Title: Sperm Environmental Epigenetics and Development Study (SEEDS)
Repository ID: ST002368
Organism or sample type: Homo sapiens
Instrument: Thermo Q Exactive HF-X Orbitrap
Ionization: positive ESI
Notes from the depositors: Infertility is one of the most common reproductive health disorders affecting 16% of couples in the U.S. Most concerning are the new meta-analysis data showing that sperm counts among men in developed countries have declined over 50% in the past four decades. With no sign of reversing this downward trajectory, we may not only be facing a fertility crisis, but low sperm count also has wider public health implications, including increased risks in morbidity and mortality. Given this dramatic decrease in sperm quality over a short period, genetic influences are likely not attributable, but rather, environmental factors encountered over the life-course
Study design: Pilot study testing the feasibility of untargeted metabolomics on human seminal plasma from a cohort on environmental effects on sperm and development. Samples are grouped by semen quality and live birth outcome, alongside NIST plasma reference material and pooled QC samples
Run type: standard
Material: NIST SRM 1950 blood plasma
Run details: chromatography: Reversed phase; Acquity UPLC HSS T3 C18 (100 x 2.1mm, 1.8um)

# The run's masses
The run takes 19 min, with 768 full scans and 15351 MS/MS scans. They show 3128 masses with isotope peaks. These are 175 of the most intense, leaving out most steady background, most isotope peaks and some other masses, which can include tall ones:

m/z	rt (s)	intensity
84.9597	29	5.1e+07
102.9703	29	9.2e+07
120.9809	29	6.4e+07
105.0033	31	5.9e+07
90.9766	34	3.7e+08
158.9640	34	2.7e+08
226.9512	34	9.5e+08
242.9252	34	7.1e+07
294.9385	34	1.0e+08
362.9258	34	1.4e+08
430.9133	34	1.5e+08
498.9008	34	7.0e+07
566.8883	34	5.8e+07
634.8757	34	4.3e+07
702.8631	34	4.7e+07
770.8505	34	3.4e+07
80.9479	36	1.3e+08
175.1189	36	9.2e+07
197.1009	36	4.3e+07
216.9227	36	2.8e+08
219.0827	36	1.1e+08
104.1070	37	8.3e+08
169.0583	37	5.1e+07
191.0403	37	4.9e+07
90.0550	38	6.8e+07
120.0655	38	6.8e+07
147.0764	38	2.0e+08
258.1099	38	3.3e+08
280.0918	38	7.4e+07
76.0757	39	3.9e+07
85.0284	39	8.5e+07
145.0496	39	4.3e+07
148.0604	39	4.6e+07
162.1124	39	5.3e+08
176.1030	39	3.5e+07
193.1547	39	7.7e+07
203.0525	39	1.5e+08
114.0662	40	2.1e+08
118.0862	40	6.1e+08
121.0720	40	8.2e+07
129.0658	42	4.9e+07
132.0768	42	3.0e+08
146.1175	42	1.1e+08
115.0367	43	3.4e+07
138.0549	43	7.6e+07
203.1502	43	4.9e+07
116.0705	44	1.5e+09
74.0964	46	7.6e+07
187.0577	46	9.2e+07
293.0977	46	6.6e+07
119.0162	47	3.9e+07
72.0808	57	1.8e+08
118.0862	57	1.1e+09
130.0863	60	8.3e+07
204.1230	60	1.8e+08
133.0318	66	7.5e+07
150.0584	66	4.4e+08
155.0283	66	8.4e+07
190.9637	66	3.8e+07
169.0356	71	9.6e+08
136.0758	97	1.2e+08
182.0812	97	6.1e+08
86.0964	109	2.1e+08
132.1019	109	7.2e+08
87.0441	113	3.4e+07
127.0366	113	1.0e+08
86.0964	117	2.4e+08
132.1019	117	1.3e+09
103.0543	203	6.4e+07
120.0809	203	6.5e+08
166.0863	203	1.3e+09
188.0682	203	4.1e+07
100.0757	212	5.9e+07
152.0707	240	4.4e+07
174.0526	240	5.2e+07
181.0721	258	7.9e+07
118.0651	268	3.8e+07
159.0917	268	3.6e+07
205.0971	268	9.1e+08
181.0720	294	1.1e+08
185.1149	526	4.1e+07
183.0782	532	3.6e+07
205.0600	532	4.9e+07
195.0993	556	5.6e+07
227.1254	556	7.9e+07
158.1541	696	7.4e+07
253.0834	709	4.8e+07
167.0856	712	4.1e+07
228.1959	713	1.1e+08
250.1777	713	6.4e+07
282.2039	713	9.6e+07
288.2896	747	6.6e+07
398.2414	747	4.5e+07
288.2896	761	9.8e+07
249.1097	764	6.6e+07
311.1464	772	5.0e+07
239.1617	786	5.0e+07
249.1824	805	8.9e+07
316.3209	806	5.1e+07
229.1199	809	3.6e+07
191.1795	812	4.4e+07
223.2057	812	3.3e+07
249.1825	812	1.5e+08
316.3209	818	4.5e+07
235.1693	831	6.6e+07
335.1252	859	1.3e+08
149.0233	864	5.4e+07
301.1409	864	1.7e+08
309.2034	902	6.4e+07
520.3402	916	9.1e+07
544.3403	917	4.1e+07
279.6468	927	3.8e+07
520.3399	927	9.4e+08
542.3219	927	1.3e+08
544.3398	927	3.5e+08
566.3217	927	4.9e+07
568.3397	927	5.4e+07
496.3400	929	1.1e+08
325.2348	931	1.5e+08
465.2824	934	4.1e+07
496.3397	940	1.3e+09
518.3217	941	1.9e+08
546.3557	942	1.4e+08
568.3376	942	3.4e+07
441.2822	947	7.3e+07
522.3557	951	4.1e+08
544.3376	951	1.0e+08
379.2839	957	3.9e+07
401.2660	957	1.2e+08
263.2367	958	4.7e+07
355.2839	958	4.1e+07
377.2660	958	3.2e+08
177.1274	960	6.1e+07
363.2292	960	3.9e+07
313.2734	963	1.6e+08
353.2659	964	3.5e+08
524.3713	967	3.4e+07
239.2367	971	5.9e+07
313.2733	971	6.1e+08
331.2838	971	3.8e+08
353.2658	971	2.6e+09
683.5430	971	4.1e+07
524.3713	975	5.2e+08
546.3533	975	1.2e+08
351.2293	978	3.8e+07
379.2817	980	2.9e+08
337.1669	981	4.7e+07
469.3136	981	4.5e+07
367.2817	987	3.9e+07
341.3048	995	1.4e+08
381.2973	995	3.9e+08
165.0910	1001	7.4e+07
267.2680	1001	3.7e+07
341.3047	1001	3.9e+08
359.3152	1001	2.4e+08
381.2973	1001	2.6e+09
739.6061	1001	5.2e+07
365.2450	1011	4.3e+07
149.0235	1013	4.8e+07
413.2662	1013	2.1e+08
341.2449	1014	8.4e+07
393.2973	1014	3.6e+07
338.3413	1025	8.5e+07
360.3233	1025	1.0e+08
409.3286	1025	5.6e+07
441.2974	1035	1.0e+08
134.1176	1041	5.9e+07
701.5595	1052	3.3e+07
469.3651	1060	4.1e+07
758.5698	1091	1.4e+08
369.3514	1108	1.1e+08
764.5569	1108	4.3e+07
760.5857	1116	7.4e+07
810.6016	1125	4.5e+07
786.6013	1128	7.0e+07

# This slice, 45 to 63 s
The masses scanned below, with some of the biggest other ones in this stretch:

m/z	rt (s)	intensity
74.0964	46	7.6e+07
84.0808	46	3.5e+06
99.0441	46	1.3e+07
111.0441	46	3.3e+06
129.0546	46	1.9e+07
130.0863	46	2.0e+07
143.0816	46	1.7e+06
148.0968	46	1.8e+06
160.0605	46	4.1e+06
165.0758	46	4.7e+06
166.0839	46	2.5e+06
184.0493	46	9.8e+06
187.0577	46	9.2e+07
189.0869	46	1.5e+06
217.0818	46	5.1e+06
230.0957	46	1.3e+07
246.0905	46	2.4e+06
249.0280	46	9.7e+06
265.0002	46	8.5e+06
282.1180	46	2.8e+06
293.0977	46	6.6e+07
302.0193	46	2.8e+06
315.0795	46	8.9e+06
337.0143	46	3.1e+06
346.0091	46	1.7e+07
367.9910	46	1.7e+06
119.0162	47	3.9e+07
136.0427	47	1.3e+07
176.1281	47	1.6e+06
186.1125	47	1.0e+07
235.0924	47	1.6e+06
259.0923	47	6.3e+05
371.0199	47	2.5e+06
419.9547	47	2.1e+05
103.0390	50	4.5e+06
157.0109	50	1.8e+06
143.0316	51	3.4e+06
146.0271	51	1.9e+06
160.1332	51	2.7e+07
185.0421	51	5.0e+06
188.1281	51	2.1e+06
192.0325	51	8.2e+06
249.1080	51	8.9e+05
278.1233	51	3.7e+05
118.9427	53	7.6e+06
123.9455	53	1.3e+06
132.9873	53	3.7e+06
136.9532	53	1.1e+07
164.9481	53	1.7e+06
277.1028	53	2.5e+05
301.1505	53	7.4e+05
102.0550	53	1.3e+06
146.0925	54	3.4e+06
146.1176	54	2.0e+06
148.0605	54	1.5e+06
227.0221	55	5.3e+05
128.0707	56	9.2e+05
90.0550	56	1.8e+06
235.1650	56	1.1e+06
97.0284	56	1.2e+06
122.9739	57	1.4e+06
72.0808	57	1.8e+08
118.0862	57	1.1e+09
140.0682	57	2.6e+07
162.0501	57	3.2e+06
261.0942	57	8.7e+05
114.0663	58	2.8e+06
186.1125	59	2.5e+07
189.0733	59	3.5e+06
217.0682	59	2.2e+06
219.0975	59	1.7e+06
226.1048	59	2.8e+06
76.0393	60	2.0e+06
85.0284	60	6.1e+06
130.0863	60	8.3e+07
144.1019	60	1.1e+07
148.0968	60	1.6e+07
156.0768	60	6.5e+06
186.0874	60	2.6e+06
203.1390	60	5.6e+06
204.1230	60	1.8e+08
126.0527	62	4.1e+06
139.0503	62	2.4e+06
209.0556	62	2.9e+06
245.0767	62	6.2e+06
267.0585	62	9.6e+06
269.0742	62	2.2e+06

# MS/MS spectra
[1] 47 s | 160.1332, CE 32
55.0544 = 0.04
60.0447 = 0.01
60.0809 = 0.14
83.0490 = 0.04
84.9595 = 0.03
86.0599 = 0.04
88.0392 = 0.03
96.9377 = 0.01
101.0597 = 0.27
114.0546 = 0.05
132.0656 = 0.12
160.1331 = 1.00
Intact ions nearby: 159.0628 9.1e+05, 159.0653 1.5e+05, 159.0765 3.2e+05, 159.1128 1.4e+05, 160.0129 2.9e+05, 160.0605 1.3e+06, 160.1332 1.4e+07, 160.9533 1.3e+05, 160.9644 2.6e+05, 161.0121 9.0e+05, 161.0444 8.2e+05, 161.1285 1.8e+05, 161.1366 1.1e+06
Composition C8H18NO2+; not identified further.
Assigned peaks: 160.1331 C8H18NO2+ precursor; 101.0597 C5H9O2+ loss of C3H9N; 88.0392 C3H6NO2+ loss of C5H12; 86.0599 C4H8NO+ loss of C4H10O; 83.0490 C5H7O+; 60.0809 C3H10N+; 60.0447 C2H6NO+; 55.0544 C4H7+

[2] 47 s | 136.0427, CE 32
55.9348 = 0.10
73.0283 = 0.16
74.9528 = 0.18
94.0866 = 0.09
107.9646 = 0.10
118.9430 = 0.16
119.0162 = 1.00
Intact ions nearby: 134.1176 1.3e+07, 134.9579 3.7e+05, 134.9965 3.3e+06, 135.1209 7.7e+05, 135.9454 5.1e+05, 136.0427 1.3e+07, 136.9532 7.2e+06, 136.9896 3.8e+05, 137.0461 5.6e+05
Composition C4H10NO2S+; not identified further.
Assigned peaks: 119.0162 C4H7O2S+ loss of NH3; 73.0283 C3H5O2+ loss of CH5NS

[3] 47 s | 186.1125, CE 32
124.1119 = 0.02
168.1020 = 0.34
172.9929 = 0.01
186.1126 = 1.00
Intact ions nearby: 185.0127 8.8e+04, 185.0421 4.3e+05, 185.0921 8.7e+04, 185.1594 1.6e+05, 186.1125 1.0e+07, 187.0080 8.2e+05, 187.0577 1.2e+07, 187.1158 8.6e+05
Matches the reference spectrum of Ecgonine. Formula C9H15NO3, ion [M+H]+, structure O=C(O)C1C(O)CC2CCC1N2C.
Assigned peaks: 186.1126 C9H16NO3+ precursor; 168.1020 C9H14NO2+ loss of H2O; 124.1119 C8H14N+ loss of CH2O3

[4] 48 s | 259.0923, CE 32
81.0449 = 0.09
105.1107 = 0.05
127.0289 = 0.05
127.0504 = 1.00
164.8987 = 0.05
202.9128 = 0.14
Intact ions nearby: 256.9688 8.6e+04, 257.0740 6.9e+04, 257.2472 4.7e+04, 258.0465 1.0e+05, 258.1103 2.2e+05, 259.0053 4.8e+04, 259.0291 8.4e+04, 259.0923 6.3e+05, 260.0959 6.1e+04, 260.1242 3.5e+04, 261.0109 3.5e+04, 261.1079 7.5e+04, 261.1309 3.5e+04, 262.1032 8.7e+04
C10H15N2O6+; most likely C10H14N2O6 as [M+H]+. No structure assigned.
Assigned peaks: 127.0504 C5H7N2O2+; 81.0449 C4H5N2+
Chance of each structure for C10H14N2O6 [M+H]+: Imidazoleacetic acid riboside, O=C(O)Cc1cn(C2OC(CO)C(O)C2O)cn1, p=0.35; O=C(O)Cc1cncn1C1OC(CO)C(O)C1O, p=0.05; something else, p=0.60

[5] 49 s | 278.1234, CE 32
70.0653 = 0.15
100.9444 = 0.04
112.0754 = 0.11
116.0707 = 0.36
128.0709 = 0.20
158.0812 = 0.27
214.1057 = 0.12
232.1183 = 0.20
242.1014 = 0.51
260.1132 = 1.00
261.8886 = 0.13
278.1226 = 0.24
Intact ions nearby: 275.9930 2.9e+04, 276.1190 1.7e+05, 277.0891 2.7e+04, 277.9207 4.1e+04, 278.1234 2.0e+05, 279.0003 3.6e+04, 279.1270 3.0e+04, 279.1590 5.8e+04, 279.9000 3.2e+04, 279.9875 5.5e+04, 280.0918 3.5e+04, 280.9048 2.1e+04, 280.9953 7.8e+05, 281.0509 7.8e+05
C11H20NO7+; most likely C11H19NO7 as [M+H]+. No structure assigned.
Assigned peaks: 278.1226 C11H20NO7+ precursor; 260.1132 C11H18NO6+ loss of H2O; 232.1183 C10H18NO5+ loss of CH2O2; 158.0812 C7H12NO3+; 128.0709 C6H10NO2+; 116.0707 C5H10NO2+; 112.0754 C6H10NO+; 70.0653 C4H8N+
Chance of each structure for C11H19NO7 [M+H]+: N-(1-Deoxy-1-fructosyl)proline, O=C(O)C1CCCN1CC1(O)OC(CO)C(O)C1O, p=0.27; O=C(O)C1CCCN1CC1(O)OCC(O)C(O)C1O, p=0.16; O=C(OCC1OC(O)C(O)C(O)C1O)C1CCCN1, p=0.04; O=CC(O)C(O)C(O)C(O)CN1CCCC1C(=O)O (in silico), p=0.04; something else, p=0.49

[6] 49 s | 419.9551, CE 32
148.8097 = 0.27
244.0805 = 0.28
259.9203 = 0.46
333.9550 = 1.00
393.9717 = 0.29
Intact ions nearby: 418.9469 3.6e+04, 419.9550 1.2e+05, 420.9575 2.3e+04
Likely inorganic or metal-containing ion.

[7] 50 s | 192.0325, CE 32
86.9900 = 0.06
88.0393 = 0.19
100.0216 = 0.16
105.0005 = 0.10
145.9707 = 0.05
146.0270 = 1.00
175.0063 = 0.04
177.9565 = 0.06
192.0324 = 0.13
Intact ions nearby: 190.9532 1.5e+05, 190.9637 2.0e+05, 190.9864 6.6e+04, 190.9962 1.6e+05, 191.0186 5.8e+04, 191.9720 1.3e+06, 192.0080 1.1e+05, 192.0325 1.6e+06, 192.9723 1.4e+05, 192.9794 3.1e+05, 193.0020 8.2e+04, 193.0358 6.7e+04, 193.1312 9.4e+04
[M+H]+ of C6H9NO4S; best candidate, uncertain: 2-methyl-1,3-thiazolidine-2,4-dicarboxylic acid, CC1(C(=O)O)NC(C(=O)O)CS1. Likely class: Carboxylic acids and derivatives.
Assigned peaks: 192.0324 C6H10NO4S+ precursor; 175.0063 C6H7O4S+ loss of NH3; 146.0270 C5H8NO2S+ loss of CH2O2; 105.0005 C3H5O2S+ loss of C3H5NO2; 100.0216 C4H6NS+ loss of C2H4O4; 88.0393 C3H6NO2+; 86.9900 C3H3OS+
Chance of each structure for C6H9NO4S [M+H]+: 2-methyl-1,3-thiazolidine-2,4-dicarboxylic acid, CC1(C(=O)O)NC(C(=O)O)CS1, p=0.50; 2-(carboxymethyl)-1,3-thiazolidine-4-carboxylic acid, O=C(O)CC1NC(C(=O)O)CS1, p=0.08; 2-methyl-1,3-thiazolidine-2,5-dicarboxylic acid, CC1(C(=O)O)NCC(C(=O)O)S1, p=0.05; thiomorpholine-3,5-dicarboxylic acid, O=C(O)C1CSCC(C(=O)O)N1, p=0.04; something else, p=0.33

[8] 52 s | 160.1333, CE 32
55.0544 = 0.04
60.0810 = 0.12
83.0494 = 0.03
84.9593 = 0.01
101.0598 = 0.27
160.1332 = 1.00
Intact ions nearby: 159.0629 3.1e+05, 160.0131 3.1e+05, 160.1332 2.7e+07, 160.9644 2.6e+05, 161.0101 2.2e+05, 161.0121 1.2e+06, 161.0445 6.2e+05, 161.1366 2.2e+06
Composition C8H18NO2+; not identified further.
Assigned peaks: 160.1332 C8H18NO2+ precursor; 101.0598 C5H9O2+ loss of C3H9N; 83.0494 C5H7O+; 60.0810 C3H10N+; 55.0544 C4H7+

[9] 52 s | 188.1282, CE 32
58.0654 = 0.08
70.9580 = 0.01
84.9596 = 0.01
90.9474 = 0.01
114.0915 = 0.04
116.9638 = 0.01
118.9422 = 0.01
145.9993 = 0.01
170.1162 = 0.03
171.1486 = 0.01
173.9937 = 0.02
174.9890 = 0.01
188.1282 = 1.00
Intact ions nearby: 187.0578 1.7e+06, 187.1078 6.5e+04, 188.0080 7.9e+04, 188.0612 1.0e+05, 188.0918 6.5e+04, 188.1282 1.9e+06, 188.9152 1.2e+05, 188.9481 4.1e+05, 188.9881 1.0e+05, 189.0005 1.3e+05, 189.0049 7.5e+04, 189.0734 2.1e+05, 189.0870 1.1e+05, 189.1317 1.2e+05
Composition C9H18NO3+; not identified further.
Assigned peaks: 188.1282 C9H18NO3+ precursor; 114.0915 C6H12NO+ loss of C3H6O2; 58.0654 C3H8N+

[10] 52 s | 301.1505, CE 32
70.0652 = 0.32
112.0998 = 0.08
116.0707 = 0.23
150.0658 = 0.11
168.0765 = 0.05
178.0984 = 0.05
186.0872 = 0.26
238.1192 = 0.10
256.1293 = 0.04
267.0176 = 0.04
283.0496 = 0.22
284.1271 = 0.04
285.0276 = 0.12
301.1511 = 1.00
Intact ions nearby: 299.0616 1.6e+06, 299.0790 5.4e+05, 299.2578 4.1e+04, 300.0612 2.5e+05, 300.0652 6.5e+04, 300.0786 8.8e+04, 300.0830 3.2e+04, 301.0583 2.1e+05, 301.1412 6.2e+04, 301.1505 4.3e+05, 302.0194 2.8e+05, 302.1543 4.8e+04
C12H21N4O5+; most likely C12H20N4O5 as [M+H]+. No structure assigned.
Assigned peaks: 301.1511 C12H21N4O5+ precursor; 256.1293 C11H18N3O4+ loss of CH3NO; 238.1192 C11H16N3O3+ loss of CH5NO2; 186.0872 C7H12N3O3+; 178.0984 C9H12N3O+; 168.0765 C7H10N3O2+; 150.0658 C7H8N3O+; 116.0707 C5H10NO2+; 70.0652 C4H8N+

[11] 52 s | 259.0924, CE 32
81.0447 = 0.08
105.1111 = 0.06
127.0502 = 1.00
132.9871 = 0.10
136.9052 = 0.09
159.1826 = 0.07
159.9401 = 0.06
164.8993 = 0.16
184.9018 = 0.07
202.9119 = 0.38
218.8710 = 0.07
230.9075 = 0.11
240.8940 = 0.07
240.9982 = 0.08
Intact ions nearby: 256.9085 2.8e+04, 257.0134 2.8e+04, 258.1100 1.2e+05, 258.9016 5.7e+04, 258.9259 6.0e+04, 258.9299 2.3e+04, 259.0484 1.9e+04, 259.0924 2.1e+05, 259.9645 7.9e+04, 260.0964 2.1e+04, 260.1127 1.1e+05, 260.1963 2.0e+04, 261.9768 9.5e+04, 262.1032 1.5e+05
C10H15N2O6+; most likely C10H14N2O6 as [M+H]+. No structure assigned.
Assigned peaks: 132.9871 C2HN2O5+; 127.0502 C5H7N2O2+; 81.0447 C4H5N2+
Chance of each structure for C10H14N2O6 [M+H]+: 5-Methyluridine, Cc1cn(C2OC(CO)C(O)C2O)c(=O)[nH]c1=O, p=0.18; Imidazoleacetic acid riboside, O=C(O)Cc1cn(C2OC(CO)C(O)C2O)cn1, p=0.08; O=C(O)Cc1cncn1C1OC(CO)C(O)C1O, p=0.05; something else, p=0.69

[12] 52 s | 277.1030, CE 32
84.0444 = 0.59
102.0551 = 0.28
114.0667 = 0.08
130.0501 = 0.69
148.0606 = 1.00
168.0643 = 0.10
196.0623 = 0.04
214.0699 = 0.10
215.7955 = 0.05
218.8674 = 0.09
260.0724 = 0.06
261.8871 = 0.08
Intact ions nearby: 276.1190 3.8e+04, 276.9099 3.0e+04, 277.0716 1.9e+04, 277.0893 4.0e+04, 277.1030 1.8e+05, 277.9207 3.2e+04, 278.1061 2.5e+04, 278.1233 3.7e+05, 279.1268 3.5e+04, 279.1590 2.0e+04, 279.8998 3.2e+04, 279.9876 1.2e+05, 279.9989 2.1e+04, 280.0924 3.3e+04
Level 2: .gamma.-Glutamyl-L-glutamic Acid | C10H16N2O7 | [M+H]+ | NC(CCC(=O)NC(CCC(=O)O)C(=O)O)C(=O)O.
Assigned peaks: 148.0606 C5H10NO4+ (*NC(CCC(=O)O)C(=O)O); 130.0501 C5H8NO3+ (*C(=O)CCC(N)C(=O)O); 102.0551 C4H8NO2+ (*CCC(N)C(=O)O); 84.0444 C4H6NO+

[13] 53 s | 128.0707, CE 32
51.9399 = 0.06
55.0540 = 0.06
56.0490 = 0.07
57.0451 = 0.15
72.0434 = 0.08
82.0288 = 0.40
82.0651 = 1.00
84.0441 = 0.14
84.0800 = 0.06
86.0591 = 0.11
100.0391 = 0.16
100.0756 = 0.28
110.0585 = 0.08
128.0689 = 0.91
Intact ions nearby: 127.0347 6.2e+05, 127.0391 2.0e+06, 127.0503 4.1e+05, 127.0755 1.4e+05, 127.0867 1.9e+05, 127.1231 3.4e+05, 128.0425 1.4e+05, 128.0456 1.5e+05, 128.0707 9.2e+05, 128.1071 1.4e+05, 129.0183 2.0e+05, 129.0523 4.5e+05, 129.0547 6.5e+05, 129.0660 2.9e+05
Mass differences fit CO to 100.0756, C2H4 to 100.0391, CH2O2 to 82.0651, C2H6O to 82.0288. Formula candidates: C6H10NO2+ 0.94. Assuming C6H10NO2+: peaks explained: 100.0756 C5H10NO+, 100.0391 C4H6NO2+, 86.0591 C4H8NO+, 84.0800 C5H10N+, 84.0441 C4H6NO+, 82.0651 C5H8N+, 82.0288 C4H4NO+, 56.0490 C3H6N+, 55.0540 C4H7+. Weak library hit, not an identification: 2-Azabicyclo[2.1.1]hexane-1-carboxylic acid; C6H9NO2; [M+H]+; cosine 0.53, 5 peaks.

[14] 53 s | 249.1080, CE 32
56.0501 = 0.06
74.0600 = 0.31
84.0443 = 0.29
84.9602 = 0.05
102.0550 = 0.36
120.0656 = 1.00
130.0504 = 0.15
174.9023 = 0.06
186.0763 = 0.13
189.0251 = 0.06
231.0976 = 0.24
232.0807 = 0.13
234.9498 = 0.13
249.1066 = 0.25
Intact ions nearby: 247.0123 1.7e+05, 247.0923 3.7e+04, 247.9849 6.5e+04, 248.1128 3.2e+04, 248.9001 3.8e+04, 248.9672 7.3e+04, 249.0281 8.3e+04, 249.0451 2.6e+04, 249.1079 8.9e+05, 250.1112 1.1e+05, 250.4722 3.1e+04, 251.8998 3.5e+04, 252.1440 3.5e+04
[M+H]+ of C9H16N2O6, probably gamma-glutamylthreonine, CC(O)C(NC(=O)CCC(N)C(=O)O)C(=O)O.
Assigned peaks: 249.1066 C9H17N2O6+ precursor; 232.0807 C9H14NO6+ loss of NH3; 231.0976 C9H15N2O5+ loss of H2O; 186.0763 C8H12NO4+ loss of CH5NO2; 130.0504 C5H8NO3+ (*C(=O)CCC(N)C(=O)O); 120.0656 C4H10NO3+ (*NC(C(=O)O)C(C)O); 102.0550 C4H8NO2+ (*CCC(N)C(=O)O); 84.0443 C4H6NO+; 74.0600 C3H8NO+; 56.0501 C3H6N+
Chance of each structure for C9H16N2O6 [M+H]+: gamma-glutamylthreonine, CC(O)C(NC(=O)CCC(N)C(=O)O)C(=O)O, p=0.76; something else, p=0.24

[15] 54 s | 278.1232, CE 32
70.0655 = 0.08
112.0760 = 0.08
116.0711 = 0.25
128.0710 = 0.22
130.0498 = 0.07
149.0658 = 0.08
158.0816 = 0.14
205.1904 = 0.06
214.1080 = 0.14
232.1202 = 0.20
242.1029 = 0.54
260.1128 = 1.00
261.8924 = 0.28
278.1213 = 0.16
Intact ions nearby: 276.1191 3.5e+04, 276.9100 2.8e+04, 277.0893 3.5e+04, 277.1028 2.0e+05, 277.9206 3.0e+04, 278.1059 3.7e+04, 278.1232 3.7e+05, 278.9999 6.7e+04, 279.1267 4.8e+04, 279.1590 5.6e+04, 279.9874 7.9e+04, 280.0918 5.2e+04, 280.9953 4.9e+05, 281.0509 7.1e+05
C11H20NO7+; most likely C11H19NO7 as [M+H]+. No structure assigned. Likely class: Carboxylic acids and derivatives.
Assigned peaks: 278.1213 C11H20NO7+ precursor; 260.1128 C11H18NO6+ loss of H2O; 242.1029 C11H16NO5+ loss of 2 H2O; 214.1080 C10H16NO4+ loss of CH2O2 + H2O; 158.0816 C7H12NO3+; 130.0498 C5H8NO3+; 128.0710 C6H10NO2+; 116.0711 C5H10NO2+; 112.0760 C6H10NO+; 70.0655 C4H8N+
Chance of each structure for C11H19NO7 [M+H]+: N-(1-Deoxy-1-fructosyl)proline, O=C(O)C1CCCN1CC1(O)OC(CO)C(O)C1O, p=0.27; O=C(O)C1CCCN1CC1(O)OCC(O)C(O)C1O, p=0.16; O=C(OCC1OC(O)C(O)C(O)C1O)C1CCCN1, p=0.04; O=CC(O)C(O)C(O)C(O)CN1CCCC1C(=O)O (in silico), p=0.04; something else, p=0.49

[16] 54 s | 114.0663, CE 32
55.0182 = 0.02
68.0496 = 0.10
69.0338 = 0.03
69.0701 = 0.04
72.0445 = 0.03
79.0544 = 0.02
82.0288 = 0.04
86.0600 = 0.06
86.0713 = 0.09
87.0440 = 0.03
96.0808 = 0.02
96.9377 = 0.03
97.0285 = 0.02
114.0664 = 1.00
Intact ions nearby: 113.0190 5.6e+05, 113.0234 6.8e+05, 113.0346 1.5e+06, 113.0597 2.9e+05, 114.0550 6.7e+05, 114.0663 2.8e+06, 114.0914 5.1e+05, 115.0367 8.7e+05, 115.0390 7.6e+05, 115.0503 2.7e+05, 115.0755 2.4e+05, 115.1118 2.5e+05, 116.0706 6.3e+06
Composition C4H8N3O+; not identified further.

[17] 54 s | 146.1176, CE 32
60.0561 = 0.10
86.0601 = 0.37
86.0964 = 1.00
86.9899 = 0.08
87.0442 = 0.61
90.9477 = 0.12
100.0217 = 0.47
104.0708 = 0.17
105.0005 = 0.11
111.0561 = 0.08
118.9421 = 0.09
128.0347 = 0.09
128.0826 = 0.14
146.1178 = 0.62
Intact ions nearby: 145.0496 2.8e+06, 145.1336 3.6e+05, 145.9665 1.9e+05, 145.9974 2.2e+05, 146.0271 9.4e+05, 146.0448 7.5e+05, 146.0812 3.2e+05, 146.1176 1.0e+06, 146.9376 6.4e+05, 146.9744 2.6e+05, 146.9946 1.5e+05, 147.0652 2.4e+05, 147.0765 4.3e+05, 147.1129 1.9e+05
Composition C7H16NO2+; not identified further. A better scan would help confirm this. The spectrum may be mixed.
Assigned peaks: 146.1178 C7H16NO2+ precursor; 104.0708 C4H10NO2+ loss of C3H6; 87.0442 C4H7O2+ loss of C3H9N; 86.0964 C5H12N+ loss of C2H4O2; 86.0601 C4H8NO+ loss of C3H8O

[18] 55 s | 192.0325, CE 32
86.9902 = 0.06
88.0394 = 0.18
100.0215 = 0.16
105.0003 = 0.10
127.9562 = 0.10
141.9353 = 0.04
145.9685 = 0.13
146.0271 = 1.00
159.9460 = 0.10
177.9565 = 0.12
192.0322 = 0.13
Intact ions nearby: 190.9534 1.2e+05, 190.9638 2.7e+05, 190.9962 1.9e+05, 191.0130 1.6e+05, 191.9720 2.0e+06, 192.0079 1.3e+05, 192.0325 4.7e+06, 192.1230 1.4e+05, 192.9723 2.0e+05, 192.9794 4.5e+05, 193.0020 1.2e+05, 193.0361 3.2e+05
C6H10NO4S+; most likely C6H9NO4S as [M+H]+. No structure assigned.
Assigned peaks: 192.0322 C6H10NO4S+ precursor; 146.0271 C5H8NO2S+ loss of CH2O2; 105.0003 C3H5O2S+ loss of C3H5NO2; 100.0215 C4H6NS+ loss of C2H4O4; 88.0394 C3H6NO2+; 86.9902 C3H3OS+
Chance of each structure for C6H9NO4S [M+H]+: 2-methyl-1,3-thiazolidine-2,4-dicarboxylic acid, CC1(C(=O)O)NC(C(=O)O)CS1, p=0.50; 2-(carboxymethyl)-1,3-thiazolidine-4-carboxylic acid, O=C(O)CC1NC(C(=O)O)CS1, p=0.08; 2-methyl-1,3-thiazolidine-2,5-dicarboxylic acid, CC1(C(=O)O)NCC(C(=O)O)S1, p=0.05; thiomorpholine-3,5-dicarboxylic acid, O=C(O)C1CSCC(C(=O)O)N1, p=0.04; something else, p=0.33

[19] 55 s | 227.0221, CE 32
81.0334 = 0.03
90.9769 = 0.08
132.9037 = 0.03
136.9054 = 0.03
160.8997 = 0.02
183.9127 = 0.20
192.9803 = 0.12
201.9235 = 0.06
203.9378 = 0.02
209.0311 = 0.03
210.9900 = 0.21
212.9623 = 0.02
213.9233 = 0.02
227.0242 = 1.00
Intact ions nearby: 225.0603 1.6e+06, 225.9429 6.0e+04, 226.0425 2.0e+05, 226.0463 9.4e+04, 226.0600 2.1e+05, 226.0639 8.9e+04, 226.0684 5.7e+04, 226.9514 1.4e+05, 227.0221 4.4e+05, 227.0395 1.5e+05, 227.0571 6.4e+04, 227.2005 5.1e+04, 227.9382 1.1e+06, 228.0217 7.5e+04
Likely inorganic or metal-containing ion. The spectrum may be mixed.

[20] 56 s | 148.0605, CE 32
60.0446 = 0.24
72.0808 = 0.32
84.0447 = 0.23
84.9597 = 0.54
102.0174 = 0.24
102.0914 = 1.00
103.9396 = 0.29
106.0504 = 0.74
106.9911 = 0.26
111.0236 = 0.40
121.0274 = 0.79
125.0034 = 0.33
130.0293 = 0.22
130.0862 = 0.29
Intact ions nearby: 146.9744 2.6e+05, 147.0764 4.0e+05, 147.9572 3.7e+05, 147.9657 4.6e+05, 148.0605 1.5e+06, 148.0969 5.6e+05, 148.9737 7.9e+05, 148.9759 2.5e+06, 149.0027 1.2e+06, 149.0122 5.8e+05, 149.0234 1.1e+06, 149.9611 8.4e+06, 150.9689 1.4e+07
C5H10NO4+; most likely C5H9NO4 as [M+H]+. No structure assigned. Much of the strong signal is not assigned to this ion. The spectrum may be mixed.

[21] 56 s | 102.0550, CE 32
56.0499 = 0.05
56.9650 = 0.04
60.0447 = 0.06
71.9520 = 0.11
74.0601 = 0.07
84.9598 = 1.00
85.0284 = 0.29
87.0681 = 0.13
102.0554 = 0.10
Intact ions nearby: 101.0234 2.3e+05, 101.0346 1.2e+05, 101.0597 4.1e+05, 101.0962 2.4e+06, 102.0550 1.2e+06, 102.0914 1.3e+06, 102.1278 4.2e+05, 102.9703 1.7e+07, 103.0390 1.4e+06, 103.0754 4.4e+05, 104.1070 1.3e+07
Composition C4H8NO2+; not identified further. Much of the strong signal is not assigned to this ion. The spectrum may be mixed.

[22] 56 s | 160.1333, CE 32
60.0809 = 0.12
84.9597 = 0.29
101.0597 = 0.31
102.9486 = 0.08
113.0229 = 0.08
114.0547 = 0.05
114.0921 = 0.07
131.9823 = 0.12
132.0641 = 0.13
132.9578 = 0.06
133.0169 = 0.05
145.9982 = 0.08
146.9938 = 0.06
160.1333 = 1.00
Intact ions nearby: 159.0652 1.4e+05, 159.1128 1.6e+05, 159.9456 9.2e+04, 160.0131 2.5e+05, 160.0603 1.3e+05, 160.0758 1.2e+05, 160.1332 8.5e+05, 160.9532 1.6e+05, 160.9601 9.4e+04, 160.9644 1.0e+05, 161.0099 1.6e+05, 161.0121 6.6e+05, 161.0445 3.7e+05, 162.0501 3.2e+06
Tentative composition C8H18NO2+. The spectrum may be mixed.

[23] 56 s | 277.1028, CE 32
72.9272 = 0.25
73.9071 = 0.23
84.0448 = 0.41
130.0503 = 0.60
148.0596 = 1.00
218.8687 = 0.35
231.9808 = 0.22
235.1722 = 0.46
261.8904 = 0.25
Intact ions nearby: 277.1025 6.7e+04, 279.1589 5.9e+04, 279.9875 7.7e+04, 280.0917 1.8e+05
[M+H]+ of C10H16N2O7, probably .gamma.-Glutamyl-L-glutamic Acid, NC(CCC(=O)NC(CCC(=O)O)C(=O)O)C(=O)O. A better scan would help confirm this.
Assigned peaks: 148.0596 C5H10NO4+ (*NC(CCC(=O)O)C(=O)O); 130.0503 C5H8NO3+ (*C(=O)CCC(N)C(=O)O); 84.0448 C4H6NO+
Chance of each structure for C10H16N2O7 [M+H]+: .gamma.-Glutamyl-L-glutamic Acid, NC(CCC(=O)NC(CCC(=O)O)C(=O)O)C(=O)O, p=0.77; Glu-glu, NC(CCC(=O)O)C(=O)NC(CCC(=O)O)C(=O)O, p=0.05; something else, p=0.18

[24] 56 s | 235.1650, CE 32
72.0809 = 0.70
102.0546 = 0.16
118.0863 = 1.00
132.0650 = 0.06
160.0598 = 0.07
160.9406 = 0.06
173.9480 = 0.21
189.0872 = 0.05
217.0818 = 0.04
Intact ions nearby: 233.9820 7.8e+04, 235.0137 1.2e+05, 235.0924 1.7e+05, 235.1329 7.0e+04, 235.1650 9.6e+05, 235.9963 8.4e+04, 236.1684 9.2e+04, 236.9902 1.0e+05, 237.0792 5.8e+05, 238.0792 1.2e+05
Tentative composition C10H23N2O4+. A better scan would help confirm this.
Assigned peaks: 132.0650 C5H10NO3+; 118.0863 C5H12NO2+; 102.0546 C4H8NO2+; 72.0809 C4H10N+

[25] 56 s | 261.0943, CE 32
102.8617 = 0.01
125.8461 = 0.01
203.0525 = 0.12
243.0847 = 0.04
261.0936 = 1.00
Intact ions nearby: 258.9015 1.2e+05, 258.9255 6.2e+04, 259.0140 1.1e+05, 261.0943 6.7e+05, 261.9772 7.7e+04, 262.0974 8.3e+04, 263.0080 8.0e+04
Tentative composition C9H18NaO7+.
Assigned peaks: 261.0936 C9H18NaO7+ precursor; 243.0847 C9H16NaO6+ loss of H2O; 203.0525 C6H12NaO6+ loss of C3H6O

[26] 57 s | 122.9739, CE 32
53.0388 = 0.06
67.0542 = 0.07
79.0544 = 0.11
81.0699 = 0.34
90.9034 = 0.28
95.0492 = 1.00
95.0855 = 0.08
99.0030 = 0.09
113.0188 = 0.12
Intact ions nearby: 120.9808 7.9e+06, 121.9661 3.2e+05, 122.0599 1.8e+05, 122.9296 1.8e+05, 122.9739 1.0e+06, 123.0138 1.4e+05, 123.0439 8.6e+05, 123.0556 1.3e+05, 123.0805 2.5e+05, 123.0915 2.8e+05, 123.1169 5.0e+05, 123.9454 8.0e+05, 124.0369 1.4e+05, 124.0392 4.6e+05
Unknown. The spectrum may be mixed.

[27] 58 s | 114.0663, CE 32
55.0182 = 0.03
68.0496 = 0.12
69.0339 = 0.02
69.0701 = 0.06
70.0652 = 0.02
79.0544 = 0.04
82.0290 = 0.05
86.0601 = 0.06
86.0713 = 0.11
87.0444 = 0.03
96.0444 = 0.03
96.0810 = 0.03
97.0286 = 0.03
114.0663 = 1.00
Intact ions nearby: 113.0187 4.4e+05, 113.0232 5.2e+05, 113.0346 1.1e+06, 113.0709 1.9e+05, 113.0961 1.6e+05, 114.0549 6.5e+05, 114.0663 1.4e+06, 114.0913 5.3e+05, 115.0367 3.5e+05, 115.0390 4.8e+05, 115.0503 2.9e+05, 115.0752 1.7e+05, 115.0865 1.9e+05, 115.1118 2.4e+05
Composition C4H8N3O+; not identified further.

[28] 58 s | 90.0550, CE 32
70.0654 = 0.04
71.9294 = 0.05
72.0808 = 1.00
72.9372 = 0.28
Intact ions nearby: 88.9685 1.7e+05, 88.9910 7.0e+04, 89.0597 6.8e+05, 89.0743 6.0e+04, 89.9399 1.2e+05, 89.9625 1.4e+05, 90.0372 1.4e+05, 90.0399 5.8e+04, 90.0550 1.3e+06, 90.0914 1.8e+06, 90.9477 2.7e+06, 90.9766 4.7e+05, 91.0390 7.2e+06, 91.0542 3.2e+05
Composition C3H8NO2+; not identified further. May be an in-source fragment. Much of the strong signal is not assigned to this ion. The spectrum may be mixed.

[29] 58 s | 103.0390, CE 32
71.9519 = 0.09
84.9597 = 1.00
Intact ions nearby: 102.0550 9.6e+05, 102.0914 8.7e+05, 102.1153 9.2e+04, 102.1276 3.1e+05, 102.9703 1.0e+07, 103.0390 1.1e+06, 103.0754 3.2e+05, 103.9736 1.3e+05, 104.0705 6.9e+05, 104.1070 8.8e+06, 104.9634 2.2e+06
C4H7O3+; most likely C4H6O3 as [M+H]+. No structure assigned. Much of the strong signal is not assigned to this ion. The spectrum may be mixed.

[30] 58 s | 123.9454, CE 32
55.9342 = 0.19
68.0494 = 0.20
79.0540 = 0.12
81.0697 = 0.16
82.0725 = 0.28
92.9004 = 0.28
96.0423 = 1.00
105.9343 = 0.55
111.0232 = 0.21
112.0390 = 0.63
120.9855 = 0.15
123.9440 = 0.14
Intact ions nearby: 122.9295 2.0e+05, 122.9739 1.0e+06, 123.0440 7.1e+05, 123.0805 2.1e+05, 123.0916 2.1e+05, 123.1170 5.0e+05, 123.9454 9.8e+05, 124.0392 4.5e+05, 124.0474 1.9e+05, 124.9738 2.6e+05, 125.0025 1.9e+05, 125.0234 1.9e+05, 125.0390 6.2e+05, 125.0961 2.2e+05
Likely iron adduct ion: FeH4O4+.

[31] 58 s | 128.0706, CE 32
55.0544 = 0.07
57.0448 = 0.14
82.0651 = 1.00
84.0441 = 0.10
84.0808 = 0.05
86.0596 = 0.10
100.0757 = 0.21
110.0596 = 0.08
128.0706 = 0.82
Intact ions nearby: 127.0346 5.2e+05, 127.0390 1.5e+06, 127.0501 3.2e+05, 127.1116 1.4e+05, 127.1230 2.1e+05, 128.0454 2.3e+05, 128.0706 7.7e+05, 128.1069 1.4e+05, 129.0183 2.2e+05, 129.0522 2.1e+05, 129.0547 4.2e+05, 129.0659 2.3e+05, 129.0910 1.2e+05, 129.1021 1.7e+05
Composition C6H10NO2+; not identified further. Likely class: Carboxylic acids and derivatives.
Assigned peaks: 128.0706 C6H10NO2+ precursor; 110.0596 C6H8NO+ loss of H2O; 100.0757 C5H10NO+ loss of CO; 86.0596 C4H8NO+ loss of C2H2O; 84.0808 C5H10N+ loss of CO2; 84.0441 C4H6NO+ loss of C2H4O; 82.0651 C5H8N+ loss of CH2O2; 55.0544 C4H7+ loss of C2H3NO2

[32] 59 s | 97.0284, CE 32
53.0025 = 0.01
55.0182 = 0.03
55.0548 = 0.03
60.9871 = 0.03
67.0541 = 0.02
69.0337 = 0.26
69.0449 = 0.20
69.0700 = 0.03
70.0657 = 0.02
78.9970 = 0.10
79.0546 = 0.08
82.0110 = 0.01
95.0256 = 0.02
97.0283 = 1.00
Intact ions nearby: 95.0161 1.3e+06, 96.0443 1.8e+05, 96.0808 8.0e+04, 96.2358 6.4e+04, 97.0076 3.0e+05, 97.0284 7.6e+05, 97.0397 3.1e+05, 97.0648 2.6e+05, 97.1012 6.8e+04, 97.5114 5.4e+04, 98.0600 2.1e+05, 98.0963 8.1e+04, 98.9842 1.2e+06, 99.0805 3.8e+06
C5H5O2+; most likely C5H4O2 as [M+H]+. No structure assigned. The spectrum may be mixed.

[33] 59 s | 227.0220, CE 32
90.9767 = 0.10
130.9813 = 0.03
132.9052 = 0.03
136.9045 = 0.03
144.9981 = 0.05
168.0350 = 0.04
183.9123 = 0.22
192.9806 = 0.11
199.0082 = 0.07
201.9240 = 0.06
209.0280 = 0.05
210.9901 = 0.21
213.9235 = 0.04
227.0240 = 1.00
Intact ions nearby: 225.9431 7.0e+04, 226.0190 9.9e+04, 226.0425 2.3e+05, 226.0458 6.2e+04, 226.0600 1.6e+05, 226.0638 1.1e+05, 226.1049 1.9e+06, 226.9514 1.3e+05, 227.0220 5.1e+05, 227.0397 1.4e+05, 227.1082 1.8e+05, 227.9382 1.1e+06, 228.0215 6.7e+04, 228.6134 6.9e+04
Likely inorganic or metal-containing ion.

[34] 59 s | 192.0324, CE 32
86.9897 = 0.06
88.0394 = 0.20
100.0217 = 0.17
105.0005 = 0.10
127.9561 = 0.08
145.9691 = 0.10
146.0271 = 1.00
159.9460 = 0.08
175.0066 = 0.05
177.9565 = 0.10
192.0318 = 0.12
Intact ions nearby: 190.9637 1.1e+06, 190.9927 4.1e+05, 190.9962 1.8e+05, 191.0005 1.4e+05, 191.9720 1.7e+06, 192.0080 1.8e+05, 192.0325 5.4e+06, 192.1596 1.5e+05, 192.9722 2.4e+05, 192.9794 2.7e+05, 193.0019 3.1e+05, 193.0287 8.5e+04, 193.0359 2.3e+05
Level 3: related to the [M+H]+ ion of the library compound, CC(NC(CS)C(=O)O)C(=O)O, with -H2 (-2.0157 Da). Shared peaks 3, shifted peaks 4. Likely C6H9NO4S, observed as [M+H]+. Likely change: two fewer hydrogens (one more ring or double bond). The formula is firmer than the structure.
Assigned peaks: 192.0318 C6H10NO4S+ precursor; 146.0271 C5H8NO2S+ loss of CH2O2; 105.0005 C3H5O2S+ loss of C3H5NO2; 100.0217 C4H6NS+ loss of C2H4O4; 88.0394 C3H6NO2+; 86.9897 C3H3OS+

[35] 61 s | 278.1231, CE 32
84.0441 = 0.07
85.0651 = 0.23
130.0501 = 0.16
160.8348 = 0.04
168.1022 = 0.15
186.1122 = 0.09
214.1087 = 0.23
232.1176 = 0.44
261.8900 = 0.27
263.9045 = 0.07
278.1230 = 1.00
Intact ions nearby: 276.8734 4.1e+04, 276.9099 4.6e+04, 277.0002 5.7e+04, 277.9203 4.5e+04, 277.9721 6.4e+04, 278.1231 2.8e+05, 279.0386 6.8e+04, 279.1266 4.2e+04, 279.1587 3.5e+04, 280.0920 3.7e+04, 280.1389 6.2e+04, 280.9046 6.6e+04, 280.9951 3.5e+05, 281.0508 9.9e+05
C11H20NO7+; most likely C11H19NO7 as [M+H]+. No structure assigned.
Assigned peaks: 278.1230 C11H20NO7+ precursor; 232.1176 C10H18NO5+ loss of CH2O2; 186.1122 C9H16NO3+ loss of C2H4O4; 168.1022 C9H14NO2+; 130.0501 C5H8NO3+; 85.0651 C5H9O+; 84.0441 C4H6NO+

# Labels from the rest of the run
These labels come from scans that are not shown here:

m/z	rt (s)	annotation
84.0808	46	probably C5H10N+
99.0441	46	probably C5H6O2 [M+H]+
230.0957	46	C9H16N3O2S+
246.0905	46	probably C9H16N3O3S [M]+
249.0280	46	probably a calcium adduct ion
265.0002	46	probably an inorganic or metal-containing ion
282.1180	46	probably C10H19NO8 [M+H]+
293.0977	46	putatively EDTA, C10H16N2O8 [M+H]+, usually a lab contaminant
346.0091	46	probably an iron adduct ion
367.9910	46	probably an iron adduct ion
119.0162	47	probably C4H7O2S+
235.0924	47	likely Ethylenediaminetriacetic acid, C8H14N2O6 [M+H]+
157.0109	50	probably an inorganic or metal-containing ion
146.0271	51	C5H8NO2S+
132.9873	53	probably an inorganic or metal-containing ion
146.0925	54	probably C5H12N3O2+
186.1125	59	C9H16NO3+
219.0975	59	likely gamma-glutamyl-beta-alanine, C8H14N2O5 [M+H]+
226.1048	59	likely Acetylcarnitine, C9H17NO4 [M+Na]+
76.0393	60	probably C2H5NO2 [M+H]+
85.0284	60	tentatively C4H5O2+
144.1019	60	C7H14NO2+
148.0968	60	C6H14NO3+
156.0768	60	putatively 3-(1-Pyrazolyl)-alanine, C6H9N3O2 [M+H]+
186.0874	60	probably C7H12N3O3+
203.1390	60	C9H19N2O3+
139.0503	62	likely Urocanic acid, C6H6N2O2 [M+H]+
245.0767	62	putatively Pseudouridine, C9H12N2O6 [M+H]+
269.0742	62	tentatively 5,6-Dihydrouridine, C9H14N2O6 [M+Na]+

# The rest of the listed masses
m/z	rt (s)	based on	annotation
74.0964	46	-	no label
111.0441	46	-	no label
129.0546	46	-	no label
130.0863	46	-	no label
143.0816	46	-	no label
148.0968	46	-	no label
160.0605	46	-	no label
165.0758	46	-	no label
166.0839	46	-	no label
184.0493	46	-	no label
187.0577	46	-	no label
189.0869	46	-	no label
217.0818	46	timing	probably [M+H-H2O]+ of the molecule that gives 235.0924 (likely Ethylenediaminetriacetic acid)
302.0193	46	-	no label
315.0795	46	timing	probably [M+Na]+ of the molecule that gives 293.0977 (putatively EDTA), usually a lab contaminant
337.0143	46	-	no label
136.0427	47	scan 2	C4H10NO2S+
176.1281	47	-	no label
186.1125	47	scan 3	putatively Ecgonine, C9H15NO3 [M+H]+
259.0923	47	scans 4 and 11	probably C10H14N2O6 [M+H]+
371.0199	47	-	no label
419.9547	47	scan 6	probably an inorganic or metal-containing ion
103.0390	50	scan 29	probably C4H6O3 [M+H]+ (the spectrum may be mixed)
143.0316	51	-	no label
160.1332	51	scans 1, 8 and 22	C8H18NO2+
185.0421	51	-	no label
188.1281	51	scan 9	C9H18NO3+
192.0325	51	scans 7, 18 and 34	tentatively 2-methyl-1,3-thiazolidine-2,4-dicarboxylic acid, C6H9NO4S [M+H]+
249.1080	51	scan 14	likely gamma-glutamylthreonine, C9H16N2O6 [M+H]+
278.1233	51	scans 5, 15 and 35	probably C11H19NO7 [M+H]+
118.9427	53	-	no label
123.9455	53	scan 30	probably an iron adduct ion
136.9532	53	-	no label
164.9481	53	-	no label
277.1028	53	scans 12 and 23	putatively .gamma.-Glutamyl-L-glutamic Acid, C10H16N2O7 [M+H]+
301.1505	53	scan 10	probably C12H20N4O5 [M+H]+
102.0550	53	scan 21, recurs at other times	probably C4H8NO2+ (the spectrum may be mixed) (perhaps background, or a peak's tail)
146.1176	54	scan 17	probably C7H16NO2+ (the spectrum may be mixed)
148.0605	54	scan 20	probably C5H9NO4 [M+H]+ (the spectrum may be mixed)
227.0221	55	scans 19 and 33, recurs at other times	probably an inorganic or metal-containing ion (perhaps background, or a peak's tail)
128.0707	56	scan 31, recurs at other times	C6H10NO2+ (perhaps background, or a peak's tail)
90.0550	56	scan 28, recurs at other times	probably C3H8NO2+ (the spectrum may be mixed) (perhaps background, or a peak's tail)
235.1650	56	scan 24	tentatively C10H23N2O4+
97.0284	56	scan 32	probably C5H4O2 [M+H]+ (the spectrum may be mixed)
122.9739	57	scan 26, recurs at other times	no label (perhaps background, or a peak's tail)
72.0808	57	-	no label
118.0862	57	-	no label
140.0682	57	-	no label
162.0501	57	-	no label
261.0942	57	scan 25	tentatively C9H18NaO7+
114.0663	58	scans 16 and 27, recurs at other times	probably C4H8N3O+ (perhaps background, or a peak's tail)
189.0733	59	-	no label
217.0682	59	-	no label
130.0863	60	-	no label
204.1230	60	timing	probably [M+H]+ of the molecule that gives 226.1048 (likely Acetylcarnitine)
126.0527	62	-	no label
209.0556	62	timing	probably [M+H-2H2O]+ of the molecule that gives 245.0767 (putatively Pseudouridine)
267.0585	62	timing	probably [M+Na]+ of the molecule that gives 245.0767 (putatively Pseudouridine)

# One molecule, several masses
- At 46 s, 2 masses probably come from one molecule, putatively EDTA (C10H16N2O8), usually a lab contaminant: 293.0977 [M+H]+ and 315.0795 [M+Na]+.
- At 47 s, 2 masses probably come from one molecule, likely Ethylenediaminetriacetic acid (C8H14N2O6): 235.0924 [M+H]+ and 217.0818 [M+H-H2O]+.
- At 59 s, 2 masses probably come from one molecule, likely Acetylcarnitine (C9H17NO4): 226.1048 [M+Na]+ and 204.1230 [M+H]+.
- At 62 s, 3 masses probably come from one molecule, putatively Pseudouridine (C9H12N2O6): 245.0767 [M+H]+, 267.0585 [M+Na]+ and 209.0556 [M+H-2H2O]+.